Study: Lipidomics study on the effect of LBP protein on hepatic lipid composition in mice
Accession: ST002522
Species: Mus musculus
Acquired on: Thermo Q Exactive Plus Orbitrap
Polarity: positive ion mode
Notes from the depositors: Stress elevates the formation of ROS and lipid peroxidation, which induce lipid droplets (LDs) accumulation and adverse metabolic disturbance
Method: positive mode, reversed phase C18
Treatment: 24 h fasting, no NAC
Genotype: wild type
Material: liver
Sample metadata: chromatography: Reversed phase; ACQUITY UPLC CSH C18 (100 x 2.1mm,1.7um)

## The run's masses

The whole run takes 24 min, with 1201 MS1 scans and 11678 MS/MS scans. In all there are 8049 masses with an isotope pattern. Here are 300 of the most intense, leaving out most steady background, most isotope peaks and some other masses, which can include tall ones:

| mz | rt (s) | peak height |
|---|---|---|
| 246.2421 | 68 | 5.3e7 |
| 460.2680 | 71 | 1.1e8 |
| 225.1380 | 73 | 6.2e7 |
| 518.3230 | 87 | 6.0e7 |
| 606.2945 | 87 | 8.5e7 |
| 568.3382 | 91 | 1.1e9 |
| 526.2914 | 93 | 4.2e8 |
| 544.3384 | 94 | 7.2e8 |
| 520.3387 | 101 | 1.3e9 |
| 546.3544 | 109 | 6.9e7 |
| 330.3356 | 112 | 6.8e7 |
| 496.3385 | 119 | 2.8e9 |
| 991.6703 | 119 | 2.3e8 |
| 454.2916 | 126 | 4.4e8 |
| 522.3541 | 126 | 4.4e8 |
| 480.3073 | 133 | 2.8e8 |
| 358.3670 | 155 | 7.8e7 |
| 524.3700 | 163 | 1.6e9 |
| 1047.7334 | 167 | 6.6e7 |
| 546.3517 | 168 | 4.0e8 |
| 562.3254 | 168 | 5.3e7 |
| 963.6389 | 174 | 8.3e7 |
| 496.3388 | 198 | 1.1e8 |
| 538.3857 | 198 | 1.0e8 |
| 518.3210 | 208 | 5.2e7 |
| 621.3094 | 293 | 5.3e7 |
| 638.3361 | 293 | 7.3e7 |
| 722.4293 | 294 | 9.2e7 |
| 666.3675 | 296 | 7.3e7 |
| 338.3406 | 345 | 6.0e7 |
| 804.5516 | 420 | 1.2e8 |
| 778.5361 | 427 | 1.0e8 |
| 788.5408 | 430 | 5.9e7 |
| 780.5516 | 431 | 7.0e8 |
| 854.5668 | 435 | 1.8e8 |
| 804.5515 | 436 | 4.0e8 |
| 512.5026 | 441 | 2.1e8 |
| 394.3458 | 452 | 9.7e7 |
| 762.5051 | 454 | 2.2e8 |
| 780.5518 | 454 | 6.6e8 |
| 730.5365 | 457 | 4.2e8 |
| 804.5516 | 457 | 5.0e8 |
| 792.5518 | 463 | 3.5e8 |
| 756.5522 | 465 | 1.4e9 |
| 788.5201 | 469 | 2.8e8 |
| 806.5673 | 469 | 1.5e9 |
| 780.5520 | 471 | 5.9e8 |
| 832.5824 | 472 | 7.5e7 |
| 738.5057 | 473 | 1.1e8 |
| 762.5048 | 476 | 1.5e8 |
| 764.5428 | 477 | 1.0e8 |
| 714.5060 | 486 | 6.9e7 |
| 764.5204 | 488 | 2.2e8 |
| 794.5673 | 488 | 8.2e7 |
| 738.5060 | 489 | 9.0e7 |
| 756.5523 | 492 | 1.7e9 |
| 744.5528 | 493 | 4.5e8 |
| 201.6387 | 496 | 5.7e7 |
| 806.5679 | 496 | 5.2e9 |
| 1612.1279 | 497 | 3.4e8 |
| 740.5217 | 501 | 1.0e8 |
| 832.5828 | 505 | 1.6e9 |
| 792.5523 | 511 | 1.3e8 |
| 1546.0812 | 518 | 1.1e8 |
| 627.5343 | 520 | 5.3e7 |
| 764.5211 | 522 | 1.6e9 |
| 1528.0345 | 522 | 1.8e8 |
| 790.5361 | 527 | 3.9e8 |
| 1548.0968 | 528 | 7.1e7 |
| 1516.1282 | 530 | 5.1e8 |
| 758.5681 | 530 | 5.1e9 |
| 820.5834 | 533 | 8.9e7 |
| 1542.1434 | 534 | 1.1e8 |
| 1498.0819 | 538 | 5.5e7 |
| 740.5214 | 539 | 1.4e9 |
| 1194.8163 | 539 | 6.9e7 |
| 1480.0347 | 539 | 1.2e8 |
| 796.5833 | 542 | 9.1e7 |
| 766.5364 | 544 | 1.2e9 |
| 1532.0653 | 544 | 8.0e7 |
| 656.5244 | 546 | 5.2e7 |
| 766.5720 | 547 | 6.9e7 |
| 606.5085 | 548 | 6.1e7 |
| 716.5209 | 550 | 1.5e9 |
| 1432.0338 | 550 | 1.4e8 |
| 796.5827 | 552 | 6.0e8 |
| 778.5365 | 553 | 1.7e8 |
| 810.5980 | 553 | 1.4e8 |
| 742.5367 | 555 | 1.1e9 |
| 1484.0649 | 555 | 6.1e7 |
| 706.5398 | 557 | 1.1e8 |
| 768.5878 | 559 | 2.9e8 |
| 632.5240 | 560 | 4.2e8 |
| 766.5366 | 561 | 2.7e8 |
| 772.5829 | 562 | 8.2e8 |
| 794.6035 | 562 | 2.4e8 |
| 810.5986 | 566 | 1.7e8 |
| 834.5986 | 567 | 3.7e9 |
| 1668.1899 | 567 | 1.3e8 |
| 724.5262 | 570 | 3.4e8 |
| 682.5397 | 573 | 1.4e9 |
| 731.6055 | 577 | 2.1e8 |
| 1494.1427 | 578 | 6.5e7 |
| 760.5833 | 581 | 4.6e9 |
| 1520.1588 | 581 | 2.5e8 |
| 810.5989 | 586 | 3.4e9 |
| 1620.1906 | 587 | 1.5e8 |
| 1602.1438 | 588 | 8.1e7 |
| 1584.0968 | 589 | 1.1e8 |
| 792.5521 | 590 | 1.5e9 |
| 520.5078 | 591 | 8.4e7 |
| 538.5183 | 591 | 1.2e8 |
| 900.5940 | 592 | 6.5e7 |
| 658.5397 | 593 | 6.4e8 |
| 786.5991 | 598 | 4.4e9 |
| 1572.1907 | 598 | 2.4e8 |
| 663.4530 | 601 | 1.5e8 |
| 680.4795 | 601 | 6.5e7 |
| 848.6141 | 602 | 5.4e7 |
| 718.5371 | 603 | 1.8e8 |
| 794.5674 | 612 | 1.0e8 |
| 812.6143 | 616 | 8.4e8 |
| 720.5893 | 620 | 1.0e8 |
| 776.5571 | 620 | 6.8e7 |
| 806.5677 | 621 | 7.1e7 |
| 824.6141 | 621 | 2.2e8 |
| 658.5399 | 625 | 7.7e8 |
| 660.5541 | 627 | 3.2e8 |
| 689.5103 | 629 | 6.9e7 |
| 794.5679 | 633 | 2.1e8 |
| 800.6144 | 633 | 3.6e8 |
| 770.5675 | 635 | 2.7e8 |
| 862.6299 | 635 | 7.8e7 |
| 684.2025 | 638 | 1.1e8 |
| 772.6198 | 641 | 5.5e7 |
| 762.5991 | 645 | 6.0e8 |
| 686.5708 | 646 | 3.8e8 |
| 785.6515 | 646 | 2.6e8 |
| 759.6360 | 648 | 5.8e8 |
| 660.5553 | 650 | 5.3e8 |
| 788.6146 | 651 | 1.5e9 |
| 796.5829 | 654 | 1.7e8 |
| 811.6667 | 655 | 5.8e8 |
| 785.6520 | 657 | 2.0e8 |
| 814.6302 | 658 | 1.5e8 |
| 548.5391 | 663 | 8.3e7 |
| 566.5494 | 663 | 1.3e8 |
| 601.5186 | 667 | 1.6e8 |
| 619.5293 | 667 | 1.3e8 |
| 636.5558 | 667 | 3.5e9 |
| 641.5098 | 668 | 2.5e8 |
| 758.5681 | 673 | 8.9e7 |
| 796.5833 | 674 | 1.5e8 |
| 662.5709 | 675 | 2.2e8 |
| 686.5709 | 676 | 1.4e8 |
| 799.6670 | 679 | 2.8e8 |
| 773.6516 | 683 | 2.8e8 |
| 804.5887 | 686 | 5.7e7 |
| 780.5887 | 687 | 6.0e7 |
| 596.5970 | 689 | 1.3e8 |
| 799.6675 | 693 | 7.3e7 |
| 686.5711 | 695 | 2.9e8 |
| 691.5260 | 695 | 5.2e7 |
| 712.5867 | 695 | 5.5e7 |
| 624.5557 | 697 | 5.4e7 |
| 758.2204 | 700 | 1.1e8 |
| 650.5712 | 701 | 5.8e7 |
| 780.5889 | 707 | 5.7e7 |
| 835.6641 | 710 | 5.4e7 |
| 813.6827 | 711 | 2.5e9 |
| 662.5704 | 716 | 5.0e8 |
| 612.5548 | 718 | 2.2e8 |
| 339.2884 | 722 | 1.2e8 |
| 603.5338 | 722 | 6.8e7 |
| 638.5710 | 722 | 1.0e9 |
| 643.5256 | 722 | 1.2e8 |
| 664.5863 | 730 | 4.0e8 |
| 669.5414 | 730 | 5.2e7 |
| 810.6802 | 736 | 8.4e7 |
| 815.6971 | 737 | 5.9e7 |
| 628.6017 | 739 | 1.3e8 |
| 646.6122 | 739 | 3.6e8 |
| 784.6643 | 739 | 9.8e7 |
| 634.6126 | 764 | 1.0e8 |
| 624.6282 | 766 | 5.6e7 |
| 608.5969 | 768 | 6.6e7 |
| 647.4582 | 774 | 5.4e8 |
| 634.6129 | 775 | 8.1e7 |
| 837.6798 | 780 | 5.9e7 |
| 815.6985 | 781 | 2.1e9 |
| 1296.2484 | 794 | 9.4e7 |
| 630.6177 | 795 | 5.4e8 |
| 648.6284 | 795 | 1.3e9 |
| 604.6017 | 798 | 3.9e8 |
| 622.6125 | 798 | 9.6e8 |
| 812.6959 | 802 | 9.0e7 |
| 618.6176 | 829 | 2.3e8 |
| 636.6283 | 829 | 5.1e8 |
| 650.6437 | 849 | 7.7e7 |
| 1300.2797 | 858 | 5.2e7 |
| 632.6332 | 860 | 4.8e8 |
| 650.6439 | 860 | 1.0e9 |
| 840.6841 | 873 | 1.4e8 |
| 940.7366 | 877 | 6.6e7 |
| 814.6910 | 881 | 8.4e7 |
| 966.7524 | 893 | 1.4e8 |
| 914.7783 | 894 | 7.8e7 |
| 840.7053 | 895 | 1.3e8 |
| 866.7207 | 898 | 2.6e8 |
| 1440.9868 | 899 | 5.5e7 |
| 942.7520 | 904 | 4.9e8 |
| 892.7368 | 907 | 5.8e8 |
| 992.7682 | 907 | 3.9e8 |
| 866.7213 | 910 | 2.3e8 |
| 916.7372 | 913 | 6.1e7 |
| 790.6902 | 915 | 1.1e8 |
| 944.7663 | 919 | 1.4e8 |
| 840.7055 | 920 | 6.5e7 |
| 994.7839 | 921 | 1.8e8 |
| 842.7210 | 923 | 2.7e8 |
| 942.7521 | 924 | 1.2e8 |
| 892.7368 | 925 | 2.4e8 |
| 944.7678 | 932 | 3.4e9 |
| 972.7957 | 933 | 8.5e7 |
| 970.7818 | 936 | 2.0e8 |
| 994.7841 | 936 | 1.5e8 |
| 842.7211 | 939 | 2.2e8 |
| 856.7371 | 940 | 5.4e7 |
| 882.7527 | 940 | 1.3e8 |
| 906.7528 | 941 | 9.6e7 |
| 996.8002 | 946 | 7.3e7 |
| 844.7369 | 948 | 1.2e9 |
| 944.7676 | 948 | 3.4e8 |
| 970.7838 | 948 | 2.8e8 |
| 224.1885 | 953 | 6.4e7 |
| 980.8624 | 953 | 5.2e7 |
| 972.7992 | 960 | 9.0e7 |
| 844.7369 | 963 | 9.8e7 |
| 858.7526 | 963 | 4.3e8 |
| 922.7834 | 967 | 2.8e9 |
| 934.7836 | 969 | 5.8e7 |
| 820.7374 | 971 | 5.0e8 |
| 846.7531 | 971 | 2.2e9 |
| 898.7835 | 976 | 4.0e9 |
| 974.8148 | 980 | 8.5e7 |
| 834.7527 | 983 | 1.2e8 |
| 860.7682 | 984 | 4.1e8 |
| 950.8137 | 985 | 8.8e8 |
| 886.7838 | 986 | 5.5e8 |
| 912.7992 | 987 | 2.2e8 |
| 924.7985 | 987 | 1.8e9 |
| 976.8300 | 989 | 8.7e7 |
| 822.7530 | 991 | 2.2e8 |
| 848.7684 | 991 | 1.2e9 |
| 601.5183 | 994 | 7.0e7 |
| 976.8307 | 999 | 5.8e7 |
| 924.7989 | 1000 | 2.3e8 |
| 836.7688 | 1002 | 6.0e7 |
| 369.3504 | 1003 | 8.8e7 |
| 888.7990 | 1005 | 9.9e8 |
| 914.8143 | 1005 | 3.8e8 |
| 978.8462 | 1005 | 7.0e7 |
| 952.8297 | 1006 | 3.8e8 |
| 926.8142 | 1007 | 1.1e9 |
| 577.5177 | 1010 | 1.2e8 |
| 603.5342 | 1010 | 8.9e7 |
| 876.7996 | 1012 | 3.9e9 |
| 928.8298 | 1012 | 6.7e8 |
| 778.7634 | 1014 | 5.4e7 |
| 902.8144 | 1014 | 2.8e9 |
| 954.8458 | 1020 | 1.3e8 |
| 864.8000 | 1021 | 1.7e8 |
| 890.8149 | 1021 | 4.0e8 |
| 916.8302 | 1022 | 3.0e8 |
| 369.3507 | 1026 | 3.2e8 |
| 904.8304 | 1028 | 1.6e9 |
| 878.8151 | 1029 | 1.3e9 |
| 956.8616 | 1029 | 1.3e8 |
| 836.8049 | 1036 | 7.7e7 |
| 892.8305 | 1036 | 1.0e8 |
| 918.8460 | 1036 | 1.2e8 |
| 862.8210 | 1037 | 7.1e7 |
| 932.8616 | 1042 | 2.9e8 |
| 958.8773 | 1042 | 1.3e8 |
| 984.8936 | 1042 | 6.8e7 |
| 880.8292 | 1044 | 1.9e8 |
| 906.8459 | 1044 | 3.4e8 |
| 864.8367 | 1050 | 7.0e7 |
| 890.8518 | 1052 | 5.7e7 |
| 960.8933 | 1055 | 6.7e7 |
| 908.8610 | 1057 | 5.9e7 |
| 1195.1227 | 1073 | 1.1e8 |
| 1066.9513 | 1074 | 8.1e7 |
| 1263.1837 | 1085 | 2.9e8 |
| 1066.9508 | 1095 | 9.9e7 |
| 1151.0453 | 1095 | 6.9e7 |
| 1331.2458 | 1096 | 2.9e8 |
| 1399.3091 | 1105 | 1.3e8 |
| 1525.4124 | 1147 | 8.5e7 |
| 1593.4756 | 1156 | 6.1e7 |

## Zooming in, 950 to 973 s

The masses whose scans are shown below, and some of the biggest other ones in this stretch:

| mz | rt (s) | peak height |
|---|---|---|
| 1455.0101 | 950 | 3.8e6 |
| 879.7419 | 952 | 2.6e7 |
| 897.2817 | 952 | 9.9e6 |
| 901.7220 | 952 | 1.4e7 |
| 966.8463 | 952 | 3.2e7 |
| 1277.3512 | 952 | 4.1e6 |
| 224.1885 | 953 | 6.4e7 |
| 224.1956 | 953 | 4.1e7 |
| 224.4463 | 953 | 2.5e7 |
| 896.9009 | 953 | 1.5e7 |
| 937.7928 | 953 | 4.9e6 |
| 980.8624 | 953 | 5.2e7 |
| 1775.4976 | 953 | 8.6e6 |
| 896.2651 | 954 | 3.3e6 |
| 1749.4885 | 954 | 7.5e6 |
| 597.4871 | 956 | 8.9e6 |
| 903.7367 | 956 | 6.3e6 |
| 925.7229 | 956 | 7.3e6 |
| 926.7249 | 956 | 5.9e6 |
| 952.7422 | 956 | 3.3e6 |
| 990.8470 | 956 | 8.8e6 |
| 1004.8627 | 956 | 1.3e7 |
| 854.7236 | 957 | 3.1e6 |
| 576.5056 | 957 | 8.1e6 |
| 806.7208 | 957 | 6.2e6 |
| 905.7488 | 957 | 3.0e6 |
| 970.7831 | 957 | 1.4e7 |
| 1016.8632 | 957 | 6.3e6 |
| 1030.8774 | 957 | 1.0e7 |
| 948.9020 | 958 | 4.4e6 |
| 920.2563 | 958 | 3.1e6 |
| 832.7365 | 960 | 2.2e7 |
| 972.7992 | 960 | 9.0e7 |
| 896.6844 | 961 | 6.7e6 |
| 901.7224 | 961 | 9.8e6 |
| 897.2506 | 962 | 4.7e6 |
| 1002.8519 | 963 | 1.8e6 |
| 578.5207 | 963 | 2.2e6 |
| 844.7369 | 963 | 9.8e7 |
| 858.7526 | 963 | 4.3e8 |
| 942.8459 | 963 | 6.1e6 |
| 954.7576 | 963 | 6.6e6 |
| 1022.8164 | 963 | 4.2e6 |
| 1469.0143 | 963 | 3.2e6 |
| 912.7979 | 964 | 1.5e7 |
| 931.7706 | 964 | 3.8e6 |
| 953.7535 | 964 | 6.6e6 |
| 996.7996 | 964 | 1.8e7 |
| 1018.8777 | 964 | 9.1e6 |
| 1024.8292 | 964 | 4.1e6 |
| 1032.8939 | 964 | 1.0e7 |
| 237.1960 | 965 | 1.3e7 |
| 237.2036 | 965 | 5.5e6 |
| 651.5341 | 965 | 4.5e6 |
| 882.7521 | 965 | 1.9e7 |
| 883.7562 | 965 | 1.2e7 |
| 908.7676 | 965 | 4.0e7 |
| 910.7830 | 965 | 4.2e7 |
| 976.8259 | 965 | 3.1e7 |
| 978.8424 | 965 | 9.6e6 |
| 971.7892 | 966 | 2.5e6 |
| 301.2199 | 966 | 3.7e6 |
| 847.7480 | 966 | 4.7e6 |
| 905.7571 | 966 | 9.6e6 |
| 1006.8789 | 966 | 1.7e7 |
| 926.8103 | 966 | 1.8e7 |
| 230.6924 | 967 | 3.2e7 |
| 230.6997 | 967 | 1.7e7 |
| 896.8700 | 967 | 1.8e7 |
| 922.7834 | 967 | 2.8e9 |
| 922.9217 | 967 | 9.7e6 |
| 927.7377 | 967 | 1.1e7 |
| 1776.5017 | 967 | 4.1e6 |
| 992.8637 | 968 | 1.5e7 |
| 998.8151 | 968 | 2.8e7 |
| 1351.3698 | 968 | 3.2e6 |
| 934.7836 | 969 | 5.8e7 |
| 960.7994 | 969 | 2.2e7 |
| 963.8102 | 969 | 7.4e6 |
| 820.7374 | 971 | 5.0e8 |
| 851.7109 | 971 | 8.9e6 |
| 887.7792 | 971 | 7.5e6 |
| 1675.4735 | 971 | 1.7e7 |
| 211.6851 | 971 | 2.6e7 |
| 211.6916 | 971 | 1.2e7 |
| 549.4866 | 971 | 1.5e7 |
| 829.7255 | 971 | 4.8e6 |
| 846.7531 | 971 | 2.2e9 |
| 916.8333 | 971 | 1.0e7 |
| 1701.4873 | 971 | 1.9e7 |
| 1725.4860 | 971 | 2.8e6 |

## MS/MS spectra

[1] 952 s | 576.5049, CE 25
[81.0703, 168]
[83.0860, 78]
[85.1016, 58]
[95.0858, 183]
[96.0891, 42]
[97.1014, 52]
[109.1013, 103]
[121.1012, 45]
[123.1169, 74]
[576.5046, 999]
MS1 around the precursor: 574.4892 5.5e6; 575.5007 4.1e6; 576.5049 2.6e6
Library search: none. No formula scored well. Fragments with one fitting formula: 123.1169 C9H15+, 121.1012 C9H13+, 109.1013 C8H13+, 97.1014 C7H13+, 95.0858 C7H11+, 85.1016 C6H13+, 83.0860 C6H11+, 81.0703 C6H9+.

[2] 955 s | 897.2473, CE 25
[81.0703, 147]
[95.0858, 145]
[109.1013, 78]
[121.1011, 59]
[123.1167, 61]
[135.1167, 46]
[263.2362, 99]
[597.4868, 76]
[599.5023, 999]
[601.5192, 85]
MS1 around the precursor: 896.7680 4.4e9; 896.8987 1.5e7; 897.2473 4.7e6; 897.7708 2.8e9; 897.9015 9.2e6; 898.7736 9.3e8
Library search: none. No formula scored well. Fragments with one fitting formula: 123.1167 C9H15+, 121.1011 C9H13+, 109.1013 C8H13+, 95.0858 C7H11+, 81.0703 C6H9+. The spectrum may be mixed.

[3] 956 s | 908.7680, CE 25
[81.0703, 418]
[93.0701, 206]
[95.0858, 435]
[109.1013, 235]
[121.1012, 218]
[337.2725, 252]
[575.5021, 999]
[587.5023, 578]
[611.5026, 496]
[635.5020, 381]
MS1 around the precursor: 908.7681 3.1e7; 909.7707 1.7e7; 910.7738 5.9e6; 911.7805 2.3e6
Level 3: TG 55:7 | C58H98O6 | [M+NH4]+.
Peak formulas, by exact mass:
81.0703 C6H9+
93.0701 C7H9+
95.0858 C7H11+
109.1013 C8H13+
121.1012 C9H13+
575.5021 C37H67O4+
587.5023 C38H67O4+
611.5026 C40H67O4+
635.5020 C42H67O4+

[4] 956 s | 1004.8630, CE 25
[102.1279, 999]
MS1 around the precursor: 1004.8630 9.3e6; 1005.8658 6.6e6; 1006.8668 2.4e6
Tentative composition C65H114NO6+. This scan alone may not settle the call. (p = 0.79)

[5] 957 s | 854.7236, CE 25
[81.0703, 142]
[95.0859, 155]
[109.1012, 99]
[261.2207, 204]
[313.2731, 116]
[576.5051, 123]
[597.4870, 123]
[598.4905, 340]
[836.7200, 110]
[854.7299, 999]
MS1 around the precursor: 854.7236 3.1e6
Composition C54H96NO6+; not identified further. (p = 0.93). Class: Glycerolipids. This scan alone may not settle the call.
Peak formulas, by exact mass:
81.0703 C6H9+
95.0859 C7H11+
109.1012 C8H13+
261.2207 C18H29O+
313.2731 C19H37O3+
597.4870 C39H65O4+
854.7299 C54H96NO6+ precursor

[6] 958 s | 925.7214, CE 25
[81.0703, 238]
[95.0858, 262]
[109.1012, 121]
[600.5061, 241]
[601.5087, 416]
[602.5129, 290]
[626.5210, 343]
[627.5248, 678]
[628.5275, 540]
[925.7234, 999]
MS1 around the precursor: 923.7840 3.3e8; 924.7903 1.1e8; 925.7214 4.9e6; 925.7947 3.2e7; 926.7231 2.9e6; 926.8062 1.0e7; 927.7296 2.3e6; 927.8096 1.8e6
Composition C59H98NaO6+; not identified further. This scan alone may not settle the call. The spectrum may be mixed.

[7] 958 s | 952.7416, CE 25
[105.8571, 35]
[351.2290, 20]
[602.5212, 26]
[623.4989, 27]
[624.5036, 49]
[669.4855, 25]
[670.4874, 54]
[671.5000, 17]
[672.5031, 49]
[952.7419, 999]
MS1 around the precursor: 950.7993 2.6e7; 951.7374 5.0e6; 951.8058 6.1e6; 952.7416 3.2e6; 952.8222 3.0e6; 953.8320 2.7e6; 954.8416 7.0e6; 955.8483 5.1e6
Tentative composition C61H100NaO6+. The selected precursor is its M+1 isotope peak.

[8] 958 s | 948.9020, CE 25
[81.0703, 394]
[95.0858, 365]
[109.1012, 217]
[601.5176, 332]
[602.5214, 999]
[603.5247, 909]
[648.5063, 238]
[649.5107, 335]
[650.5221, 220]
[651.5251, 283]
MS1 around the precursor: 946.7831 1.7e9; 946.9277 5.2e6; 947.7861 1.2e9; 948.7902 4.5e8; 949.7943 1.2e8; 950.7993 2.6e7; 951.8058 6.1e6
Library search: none. No formula scored well. Fragments with one fitting formula: 109.1012 C8H13+, 95.0858 C7H11+, 81.0703 C6H9+. The spectrum may be mixed.

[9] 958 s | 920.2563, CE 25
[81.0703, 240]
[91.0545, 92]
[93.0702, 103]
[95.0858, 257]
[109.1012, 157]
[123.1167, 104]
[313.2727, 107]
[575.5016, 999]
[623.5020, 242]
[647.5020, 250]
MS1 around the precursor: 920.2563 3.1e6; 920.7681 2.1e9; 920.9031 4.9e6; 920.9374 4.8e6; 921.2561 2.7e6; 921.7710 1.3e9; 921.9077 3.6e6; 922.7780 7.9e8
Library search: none. No formula scored well. Fragments with one fitting formula: 123.1167 C9H15+, 109.1012 C8H13+, 95.0858 C7H11+, 93.0702 C7H9+, 91.0545 C7H7+, 81.0703 C6H9+.

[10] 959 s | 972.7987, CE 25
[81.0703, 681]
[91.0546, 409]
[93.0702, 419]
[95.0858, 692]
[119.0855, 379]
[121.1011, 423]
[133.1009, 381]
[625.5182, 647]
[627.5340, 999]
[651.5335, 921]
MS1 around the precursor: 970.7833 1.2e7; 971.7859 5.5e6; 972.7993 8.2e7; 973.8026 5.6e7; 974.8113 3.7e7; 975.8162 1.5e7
triacylglycerol; TG 60:10; C63H102O6; [M+NH4]+.
Peak formulas, by exact mass:
81.0703 C6H9+
91.0546 C7H7+
93.0702 C7H9+
95.0858 C7H11+
119.0855 C9H11+
121.1011 C9H13+
133.1009 C10H13+
625.5182 C41H69O4+
627.5340 C41H71O4+
651.5335 C43H71O4+

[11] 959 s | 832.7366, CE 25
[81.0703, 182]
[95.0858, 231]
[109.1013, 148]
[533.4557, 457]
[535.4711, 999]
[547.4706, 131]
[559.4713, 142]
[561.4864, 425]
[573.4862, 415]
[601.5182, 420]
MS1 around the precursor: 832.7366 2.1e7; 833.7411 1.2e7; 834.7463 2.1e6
[M+NH4]+ of TG 49:3, C52H94O6 (rule-based lipid annotation). Sum composition; the individual chains are not resolved.
Peak formulas, by exact mass:
81.0703 C6H9+
95.0858 C7H11+
109.1013 C8H13+
533.4557 C34H61O4+
535.4711 C34H63O4+
547.4706 C35H63O4+
559.4713 C36H63O4+
561.4864 C36H65O4+
573.4862 C37H65O4+
601.5182 C39H69O4+

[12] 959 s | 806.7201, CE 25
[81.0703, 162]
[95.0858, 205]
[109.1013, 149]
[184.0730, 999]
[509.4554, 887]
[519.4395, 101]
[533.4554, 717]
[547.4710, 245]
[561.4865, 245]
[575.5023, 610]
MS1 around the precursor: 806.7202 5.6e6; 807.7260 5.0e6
triacylglycerol; TG 47:2; C50H92O6; [M+NH4]+.
Peak formulas, by exact mass:
81.0703 C6H9+
95.0858 C7H11+
109.1013 C8H13+
509.4554 C32H61O4+
519.4395 C33H59O4+
533.4554 C34H61O4+
547.4710 C35H63O4+
561.4865 C36H65O4+
575.5023 C37H67O4+

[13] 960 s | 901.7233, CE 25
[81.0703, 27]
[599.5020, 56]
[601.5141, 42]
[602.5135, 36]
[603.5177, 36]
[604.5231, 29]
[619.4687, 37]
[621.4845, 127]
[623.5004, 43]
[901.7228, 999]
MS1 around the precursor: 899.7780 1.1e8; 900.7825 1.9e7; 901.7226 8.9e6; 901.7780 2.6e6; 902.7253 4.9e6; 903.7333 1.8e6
C57H98NaO6+; most likely C57H98O6 as [M+Na]+. No structure assigned. (p = 0.96). Class: Glycerolipids.
Peak formulas, by exact mass:
81.0703 C6H9+
604.5231 C42H68O2+•
619.4687 C39H64NaO4+
621.4845 C39H66NaO4+
623.5004 C39H68NaO4+
901.7228 C57H98NaO6+ precursor

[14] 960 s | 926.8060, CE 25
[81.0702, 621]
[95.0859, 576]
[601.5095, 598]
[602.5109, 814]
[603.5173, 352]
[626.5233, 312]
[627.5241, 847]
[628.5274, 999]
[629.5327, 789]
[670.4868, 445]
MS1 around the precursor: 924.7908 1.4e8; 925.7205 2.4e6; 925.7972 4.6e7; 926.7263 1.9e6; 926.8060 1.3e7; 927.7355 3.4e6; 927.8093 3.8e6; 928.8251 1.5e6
Tentative composition C59H106NO6+. The selected precursor is its M+2 isotope peak.

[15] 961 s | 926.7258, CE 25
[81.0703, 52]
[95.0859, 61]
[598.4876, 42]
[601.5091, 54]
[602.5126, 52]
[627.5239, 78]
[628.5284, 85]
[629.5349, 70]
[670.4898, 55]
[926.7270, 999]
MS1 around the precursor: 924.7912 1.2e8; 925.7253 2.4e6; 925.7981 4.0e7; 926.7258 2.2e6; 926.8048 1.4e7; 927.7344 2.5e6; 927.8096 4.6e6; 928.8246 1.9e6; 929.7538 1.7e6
Composition C59H98NaO6+; not identified further. The selected precursor is its M+1 isotope peak. The spectrum may be mixed.

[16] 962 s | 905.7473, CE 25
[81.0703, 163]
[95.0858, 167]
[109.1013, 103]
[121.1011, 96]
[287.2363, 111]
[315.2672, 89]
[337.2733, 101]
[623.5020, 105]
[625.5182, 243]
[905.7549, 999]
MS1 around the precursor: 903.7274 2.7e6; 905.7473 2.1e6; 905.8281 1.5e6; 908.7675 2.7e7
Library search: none. No formula scored well. Fragments with one fitting formula: 121.1011 C9H13+, 109.1013 C8H13+, 95.0858 C7H11+, 81.0703 C6H9+.

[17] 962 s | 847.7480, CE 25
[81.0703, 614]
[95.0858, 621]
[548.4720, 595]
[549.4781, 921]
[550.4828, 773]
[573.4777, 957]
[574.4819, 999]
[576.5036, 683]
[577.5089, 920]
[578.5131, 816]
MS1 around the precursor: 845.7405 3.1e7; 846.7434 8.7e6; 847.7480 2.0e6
Composition C52H99N2O6+; not identified further. Another ion of the same compound would help confirm this. (p = 0.92).
Peak formulas, by exact mass:
81.0703 C6H9+
95.0858 C7H11+
549.4781 C34H63NO4+•
550.4828 C34H64NO4+
573.4777 C36H63NO4+•
574.4819 C36H64NO4+
577.5089 C36H67NO4+•
578.5131 C36H68NO4+

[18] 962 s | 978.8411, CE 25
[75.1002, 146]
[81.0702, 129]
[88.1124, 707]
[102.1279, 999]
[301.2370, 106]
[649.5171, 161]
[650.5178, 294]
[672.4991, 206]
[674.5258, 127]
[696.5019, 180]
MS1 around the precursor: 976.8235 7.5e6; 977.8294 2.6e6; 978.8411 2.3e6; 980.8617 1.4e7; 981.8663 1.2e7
Tentative composition C63H112NO6+. This scan alone may not settle the call. (p = 0.81).
Peak formulas, by exact mass:
81.0702 C6H9+
301.2370 C17H33O4+
650.5178 C42H68NO4+

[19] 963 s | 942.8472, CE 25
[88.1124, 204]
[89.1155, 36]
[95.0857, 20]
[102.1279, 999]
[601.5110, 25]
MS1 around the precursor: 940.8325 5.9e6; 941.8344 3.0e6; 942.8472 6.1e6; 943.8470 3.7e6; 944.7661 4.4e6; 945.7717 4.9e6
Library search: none. No formula scored well. Fragments with one fitting formula: 102.1279 C6H16N+, 88.1124 C5H14N+.

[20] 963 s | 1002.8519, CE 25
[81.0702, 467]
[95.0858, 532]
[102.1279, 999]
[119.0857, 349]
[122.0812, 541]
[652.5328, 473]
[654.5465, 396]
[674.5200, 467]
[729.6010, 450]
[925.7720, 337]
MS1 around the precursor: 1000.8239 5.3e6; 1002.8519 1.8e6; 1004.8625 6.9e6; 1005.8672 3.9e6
Composition C65H112NO6+; not identified further. (p = 0.95). Class: Glycerolipids. This scan alone may not settle the call.
Peak formulas, by exact mass:
81.0702 C6H9+
95.0858 C7H11+
119.0857 C9H11+
652.5328 C42H70NO4+
654.5465 C42H72NO4+
729.6010 C46H81O6+

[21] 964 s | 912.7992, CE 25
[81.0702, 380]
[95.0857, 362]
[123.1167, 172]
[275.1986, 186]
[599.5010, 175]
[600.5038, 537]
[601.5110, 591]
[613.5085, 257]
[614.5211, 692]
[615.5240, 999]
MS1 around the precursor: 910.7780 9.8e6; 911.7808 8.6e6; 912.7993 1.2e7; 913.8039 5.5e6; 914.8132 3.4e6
Composition C58H106NO6+; not identified further. (p = 0.90). Class: Glycerolipids.
Peak formulas, by exact mass:
81.0702 C6H9+
95.0857 C7H11+
123.1167 C9H15+
613.5085 C39H67NO4+•
615.5240 C39H69NO4+•

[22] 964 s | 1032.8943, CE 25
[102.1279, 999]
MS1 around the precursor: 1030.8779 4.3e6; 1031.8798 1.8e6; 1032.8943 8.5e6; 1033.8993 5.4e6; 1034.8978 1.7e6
Tentative composition C67H118NO6+. This scan alone may not settle the call. (p = 0.90)

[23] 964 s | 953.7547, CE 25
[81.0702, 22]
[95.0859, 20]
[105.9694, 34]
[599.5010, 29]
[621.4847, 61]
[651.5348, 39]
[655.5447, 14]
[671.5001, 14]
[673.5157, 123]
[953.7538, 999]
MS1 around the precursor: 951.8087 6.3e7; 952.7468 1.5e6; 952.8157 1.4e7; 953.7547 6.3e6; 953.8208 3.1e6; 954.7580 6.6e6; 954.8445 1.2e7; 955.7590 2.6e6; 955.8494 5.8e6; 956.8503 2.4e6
C61H102NaO6+; most likely C61H102O6 as [M+Na]+. No structure assigned. (p = 0.90). Class: Glycerolipids. This scan alone may not settle the call.
Peak formulas, by exact mass:
81.0702 C6H9+
95.0859 C7H11+
599.5010 C37H68NaO4+
621.4847 C39H66NaO4+
671.5001 C43H68NaO4+
673.5157 C43H70NaO4+
953.7538 C61H102NaO6+ precursor

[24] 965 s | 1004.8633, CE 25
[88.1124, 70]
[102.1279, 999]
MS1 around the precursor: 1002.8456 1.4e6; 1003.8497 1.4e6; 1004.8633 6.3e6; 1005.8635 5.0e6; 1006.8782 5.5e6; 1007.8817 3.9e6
Tentative composition C65H114NO6+. (p = 0.80) Class: Glycerolipids.

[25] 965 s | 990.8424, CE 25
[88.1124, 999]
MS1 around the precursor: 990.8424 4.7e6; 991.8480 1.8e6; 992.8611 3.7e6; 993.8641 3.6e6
Tentative composition C64H112NO6+. This scan alone may not settle the call. (p = 0.80)

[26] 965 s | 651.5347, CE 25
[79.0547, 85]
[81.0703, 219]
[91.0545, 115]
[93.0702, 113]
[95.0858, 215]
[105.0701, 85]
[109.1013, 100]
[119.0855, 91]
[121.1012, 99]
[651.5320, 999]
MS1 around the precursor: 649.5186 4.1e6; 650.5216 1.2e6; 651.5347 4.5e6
C43H71O4+; most likely C43H72O5 as [M+H-H2O]+. No structure assigned. (p = 0.87). Class: Glycerolipids.
Peak formulas, by exact mass:
79.0547 C6H7+
81.0703 C6H9+
91.0545 C7H7+
93.0702 C7H9+
95.0858 C7H11+
105.0701 C8H9+
109.1013 C8H13+
119.0855 C9H11+
121.1012 C9H13+
651.5320 C43H71O4+ precursor

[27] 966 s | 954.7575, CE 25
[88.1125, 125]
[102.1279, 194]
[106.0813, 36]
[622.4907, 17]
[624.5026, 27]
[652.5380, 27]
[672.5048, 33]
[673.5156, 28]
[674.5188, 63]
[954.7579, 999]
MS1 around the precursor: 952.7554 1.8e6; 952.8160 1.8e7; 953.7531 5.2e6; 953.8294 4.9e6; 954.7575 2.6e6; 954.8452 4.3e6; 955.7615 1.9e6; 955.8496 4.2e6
Composition C61H102NaO6+; not identified further. The selected precursor is its M+1 isotope peak. The spectrum may be mixed.

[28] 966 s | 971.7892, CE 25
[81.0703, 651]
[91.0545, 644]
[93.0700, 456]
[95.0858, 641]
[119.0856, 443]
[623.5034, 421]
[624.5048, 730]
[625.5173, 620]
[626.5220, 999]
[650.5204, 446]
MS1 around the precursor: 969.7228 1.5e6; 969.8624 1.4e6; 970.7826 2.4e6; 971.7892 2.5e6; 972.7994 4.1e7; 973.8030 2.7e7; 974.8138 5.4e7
Composition C63H104NO6+; not identified further. The selected precursor is its M+1 isotope peak. (p = 0.98)

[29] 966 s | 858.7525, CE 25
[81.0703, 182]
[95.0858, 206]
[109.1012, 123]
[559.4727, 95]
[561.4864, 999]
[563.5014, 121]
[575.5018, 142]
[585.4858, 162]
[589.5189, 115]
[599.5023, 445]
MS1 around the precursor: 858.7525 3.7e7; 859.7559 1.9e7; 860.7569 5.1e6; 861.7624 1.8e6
triacylglycerol; TG 51:4; C54H96O6; [M+NH4]+.
Peak formulas, by exact mass:
81.0703 C6H9+
95.0858 C7H11+
109.1012 C8H13+
559.4727 C36H63O4+
561.4864 C36H65O4+
575.5018 C37H67O4+
589.5189 C38H69O4+
599.5023 C39H67O4+

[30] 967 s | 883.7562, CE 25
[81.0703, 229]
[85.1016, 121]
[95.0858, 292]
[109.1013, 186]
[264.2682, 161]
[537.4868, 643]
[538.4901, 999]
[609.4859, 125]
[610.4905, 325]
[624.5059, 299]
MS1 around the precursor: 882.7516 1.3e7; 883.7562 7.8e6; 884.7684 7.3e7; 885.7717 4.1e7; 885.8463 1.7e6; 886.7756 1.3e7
Composition C56H100NO6+; not identified further. The selected precursor is its M+1 isotope peak. (p = 0.96)

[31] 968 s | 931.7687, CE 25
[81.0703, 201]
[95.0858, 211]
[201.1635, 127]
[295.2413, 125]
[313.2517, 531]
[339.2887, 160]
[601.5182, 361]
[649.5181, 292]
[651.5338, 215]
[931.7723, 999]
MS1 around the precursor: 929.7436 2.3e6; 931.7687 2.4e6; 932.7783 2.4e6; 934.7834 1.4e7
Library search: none. No formula scored well. Fragments with one fitting formula: 95.0858 C7H11+, 81.0703 C6H9+.

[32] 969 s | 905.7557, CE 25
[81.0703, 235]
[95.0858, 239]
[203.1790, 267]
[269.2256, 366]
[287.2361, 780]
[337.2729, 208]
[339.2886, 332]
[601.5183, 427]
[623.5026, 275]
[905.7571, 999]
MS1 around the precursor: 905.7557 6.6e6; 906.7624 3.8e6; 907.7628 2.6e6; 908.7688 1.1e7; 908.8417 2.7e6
C59H101O6+; most likely C59H100O6 as [M+H]+. No structure assigned. (p = 0.90).
Peak formulas, by exact mass:
81.0703 C6H9+
95.0858 C7H11+
203.1790 C15H23+
269.2256 C20H29+
287.2361 C20H31O+
337.2729 C21H37O3+
339.2886 C21H39O3+
601.5183 C39H69O4+
623.5026 C41H67O4+
905.7571 C59H101O6+ precursor

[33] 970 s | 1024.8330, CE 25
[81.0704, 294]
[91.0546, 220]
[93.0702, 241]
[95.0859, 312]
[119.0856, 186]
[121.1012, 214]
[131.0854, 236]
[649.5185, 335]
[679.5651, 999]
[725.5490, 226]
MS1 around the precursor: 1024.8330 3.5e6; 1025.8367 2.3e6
Tentative composition C67H110NO6+.
Peak formulas, by exact mass:
81.0704 C6H9+
91.0546 C7H7+
93.0702 C7H9+
95.0859 C7H11+
119.0856 C9H11+
121.1012 C9H13+
131.0854 C10H11+
649.5185 C43H69O4+
679.5651 C45H75O4+
725.5490 C49H73O4+

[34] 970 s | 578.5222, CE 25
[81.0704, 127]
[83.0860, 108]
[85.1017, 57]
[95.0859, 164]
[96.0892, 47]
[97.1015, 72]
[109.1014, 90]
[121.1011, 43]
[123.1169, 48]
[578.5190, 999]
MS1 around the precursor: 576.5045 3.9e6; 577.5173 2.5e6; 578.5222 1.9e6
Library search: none. No formula scored well. Fragments with one fitting formula: 123.1169 C9H15+, 121.1011 C9H13+, 109.1014 C8H13+, 97.1015 C7H13+, 95.0859 C7H11+, 85.1017 C6H13+, 83.0860 C6H11+, 81.0704 C6H9+.

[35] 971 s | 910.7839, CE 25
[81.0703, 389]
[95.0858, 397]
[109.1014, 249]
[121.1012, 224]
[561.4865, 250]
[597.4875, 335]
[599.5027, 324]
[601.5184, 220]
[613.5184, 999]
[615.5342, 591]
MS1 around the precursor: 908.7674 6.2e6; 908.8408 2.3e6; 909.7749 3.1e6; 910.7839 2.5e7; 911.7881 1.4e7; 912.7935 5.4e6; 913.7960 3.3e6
Lipid: TG 55:6 (C58H100O6, [M+NH4]+).
Peak formulas, by exact mass:
81.0703 C6H9+
95.0858 C7H11+
109.1014 C8H13+
121.1012 C9H13+
561.4865 C36H65O4+
597.4875 C39H65O4+
599.5027 C39H67O4+
601.5184 C39H69O4+
613.5184 C40H69O4+
615.5342 C40H71O4+

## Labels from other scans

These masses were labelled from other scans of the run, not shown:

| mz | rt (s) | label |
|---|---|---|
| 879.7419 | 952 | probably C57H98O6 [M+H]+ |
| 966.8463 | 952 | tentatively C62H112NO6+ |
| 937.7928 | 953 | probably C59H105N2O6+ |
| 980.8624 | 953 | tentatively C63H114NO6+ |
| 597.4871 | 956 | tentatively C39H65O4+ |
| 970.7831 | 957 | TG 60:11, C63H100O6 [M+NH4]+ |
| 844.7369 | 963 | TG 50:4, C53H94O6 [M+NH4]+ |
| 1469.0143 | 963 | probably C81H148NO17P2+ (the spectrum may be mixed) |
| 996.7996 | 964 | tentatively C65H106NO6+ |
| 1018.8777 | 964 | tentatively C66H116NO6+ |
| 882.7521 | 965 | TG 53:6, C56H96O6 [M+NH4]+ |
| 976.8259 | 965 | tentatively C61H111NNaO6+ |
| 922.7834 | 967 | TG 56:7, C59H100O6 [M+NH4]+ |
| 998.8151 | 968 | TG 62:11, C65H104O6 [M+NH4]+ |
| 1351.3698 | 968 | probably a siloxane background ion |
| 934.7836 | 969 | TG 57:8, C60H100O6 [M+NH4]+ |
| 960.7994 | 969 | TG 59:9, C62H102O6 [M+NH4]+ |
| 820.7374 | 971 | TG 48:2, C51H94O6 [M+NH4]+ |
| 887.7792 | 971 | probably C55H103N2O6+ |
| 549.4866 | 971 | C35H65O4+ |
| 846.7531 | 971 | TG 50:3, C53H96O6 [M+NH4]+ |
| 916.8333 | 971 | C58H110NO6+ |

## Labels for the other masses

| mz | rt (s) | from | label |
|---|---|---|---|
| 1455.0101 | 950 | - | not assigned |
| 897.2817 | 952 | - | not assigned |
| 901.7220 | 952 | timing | probably [M+Na]+ of the molecule that gives 879.7419 (C57H98O6) |
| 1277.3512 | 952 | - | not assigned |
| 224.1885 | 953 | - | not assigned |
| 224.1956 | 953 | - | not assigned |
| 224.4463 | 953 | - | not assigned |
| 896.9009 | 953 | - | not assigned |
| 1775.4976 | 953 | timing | probably [2M+NH4]+ of the molecule that gives 879.7419 (C57H98O6) |
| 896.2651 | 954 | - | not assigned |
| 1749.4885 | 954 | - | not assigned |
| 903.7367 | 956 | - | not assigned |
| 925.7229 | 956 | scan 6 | probably C59H98NaO6+ (the spectrum may be mixed) |
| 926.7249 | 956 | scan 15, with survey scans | probably an isotope peak of 925.7229 |
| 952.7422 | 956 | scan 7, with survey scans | probably an isotope peak of 951.7392 |
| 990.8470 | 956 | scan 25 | tentatively C64H112NO6+ |
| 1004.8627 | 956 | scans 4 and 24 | tentatively C65H114NO6+ |
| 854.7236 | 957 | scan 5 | probably C54H96NO6+ |
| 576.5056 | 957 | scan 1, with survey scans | probably an isotope peak of 575.5019 |
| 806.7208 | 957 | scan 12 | TG 47:2, C50H92O6 [M+NH4]+ |
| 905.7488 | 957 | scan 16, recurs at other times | not assigned (perhaps background, or a peak's tail) |
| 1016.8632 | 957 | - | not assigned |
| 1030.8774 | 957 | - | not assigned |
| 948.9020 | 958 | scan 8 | not assigned |
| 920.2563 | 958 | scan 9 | not assigned |
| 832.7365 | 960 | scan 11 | TG 49:3, C52H94O6 [M+NH4]+ |
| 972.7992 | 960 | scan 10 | TG 60:10, C63H102O6 [M+NH4]+ |
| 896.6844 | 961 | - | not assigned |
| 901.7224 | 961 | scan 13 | probably C57H98O6 [M+Na]+ |
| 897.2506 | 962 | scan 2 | not assigned |
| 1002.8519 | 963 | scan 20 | probably C65H112NO6+ |
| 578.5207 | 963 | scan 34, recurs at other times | not assigned (perhaps background, or a peak's tail) |
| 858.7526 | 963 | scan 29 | TG 51:4, C54H96O6 [M+NH4]+ |
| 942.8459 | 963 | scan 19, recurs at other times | not assigned (perhaps background, or a peak's tail) |
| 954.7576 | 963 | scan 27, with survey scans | probably an isotope peak of 953.7535 |
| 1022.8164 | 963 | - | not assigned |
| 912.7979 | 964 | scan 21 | C58H106NO6+ |
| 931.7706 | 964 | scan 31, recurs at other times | not assigned (perhaps background, or a peak's tail) |
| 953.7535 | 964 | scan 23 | probably C61H102O6 [M+Na]+ |
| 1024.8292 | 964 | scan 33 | tentatively C67H110NO6+ |
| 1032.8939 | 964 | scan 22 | tentatively C67H118NO6+ |
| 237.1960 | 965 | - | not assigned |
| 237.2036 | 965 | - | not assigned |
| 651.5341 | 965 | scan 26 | probably C43H72O5 [M+H-H2O]+ |
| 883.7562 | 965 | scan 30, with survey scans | probably an isotope peak of 882.7521 |
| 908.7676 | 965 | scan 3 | TG 55:7, C58H98O6 [M+NH4]+ |
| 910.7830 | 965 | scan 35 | TG 55:6, C58H100O6 [M+NH4]+ |
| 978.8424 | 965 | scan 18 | tentatively C63H112NO6+ |
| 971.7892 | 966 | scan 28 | perhaps an isotope peak of C63H104NO6+ |
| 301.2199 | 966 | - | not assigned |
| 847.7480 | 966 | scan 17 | probably C52H99N2O6+ |
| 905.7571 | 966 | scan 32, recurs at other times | probably C59H100O6 [M+H]+ (perhaps background, or a peak's tail) |
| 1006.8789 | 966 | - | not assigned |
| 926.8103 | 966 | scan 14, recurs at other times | perhaps an isotope peak of C59H106NO6+ (perhaps background, or a peak's tail) |
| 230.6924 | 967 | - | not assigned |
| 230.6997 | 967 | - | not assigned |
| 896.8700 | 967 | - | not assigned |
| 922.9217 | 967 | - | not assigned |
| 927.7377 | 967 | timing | probably [M+Na]+ of the molecule that gives 922.7834 (TG 56:7) |
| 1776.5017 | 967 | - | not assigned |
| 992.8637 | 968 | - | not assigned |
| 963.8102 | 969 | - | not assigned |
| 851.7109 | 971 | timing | probably [M+Na]+ of the molecule that gives 846.7531 (TG 50:3) |
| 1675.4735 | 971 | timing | probably [2M+NH4]+ of the molecule that gives 846.7531 (TG 50:3) |
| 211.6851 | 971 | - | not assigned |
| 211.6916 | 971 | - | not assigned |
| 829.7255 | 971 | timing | probably [M+H]+ of the molecule that gives 846.7531 (TG 50:3) |
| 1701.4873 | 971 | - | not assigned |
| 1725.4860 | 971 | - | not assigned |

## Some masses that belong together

- At 952 s, 3 masses probably come from one molecule, C57H98O6: 879.7419 [M+H]+, 901.7220 [M+Na]+ and 1775.4976 [2M+NH4]+.
- At 967 s, 2 masses probably come from one molecule, TG 56:7 (C59H100O6): 922.7834 [M+NH4]+ and 927.7377 [M+Na]+.
- At 971 s, 4 masses probably come from one molecule, TG 50:3 (C53H96O6): 846.7531 [M+NH4]+, 829.7255 [M+H]+, 851.7109 [M+Na]+ and 1675.4735 [2M+NH4]+.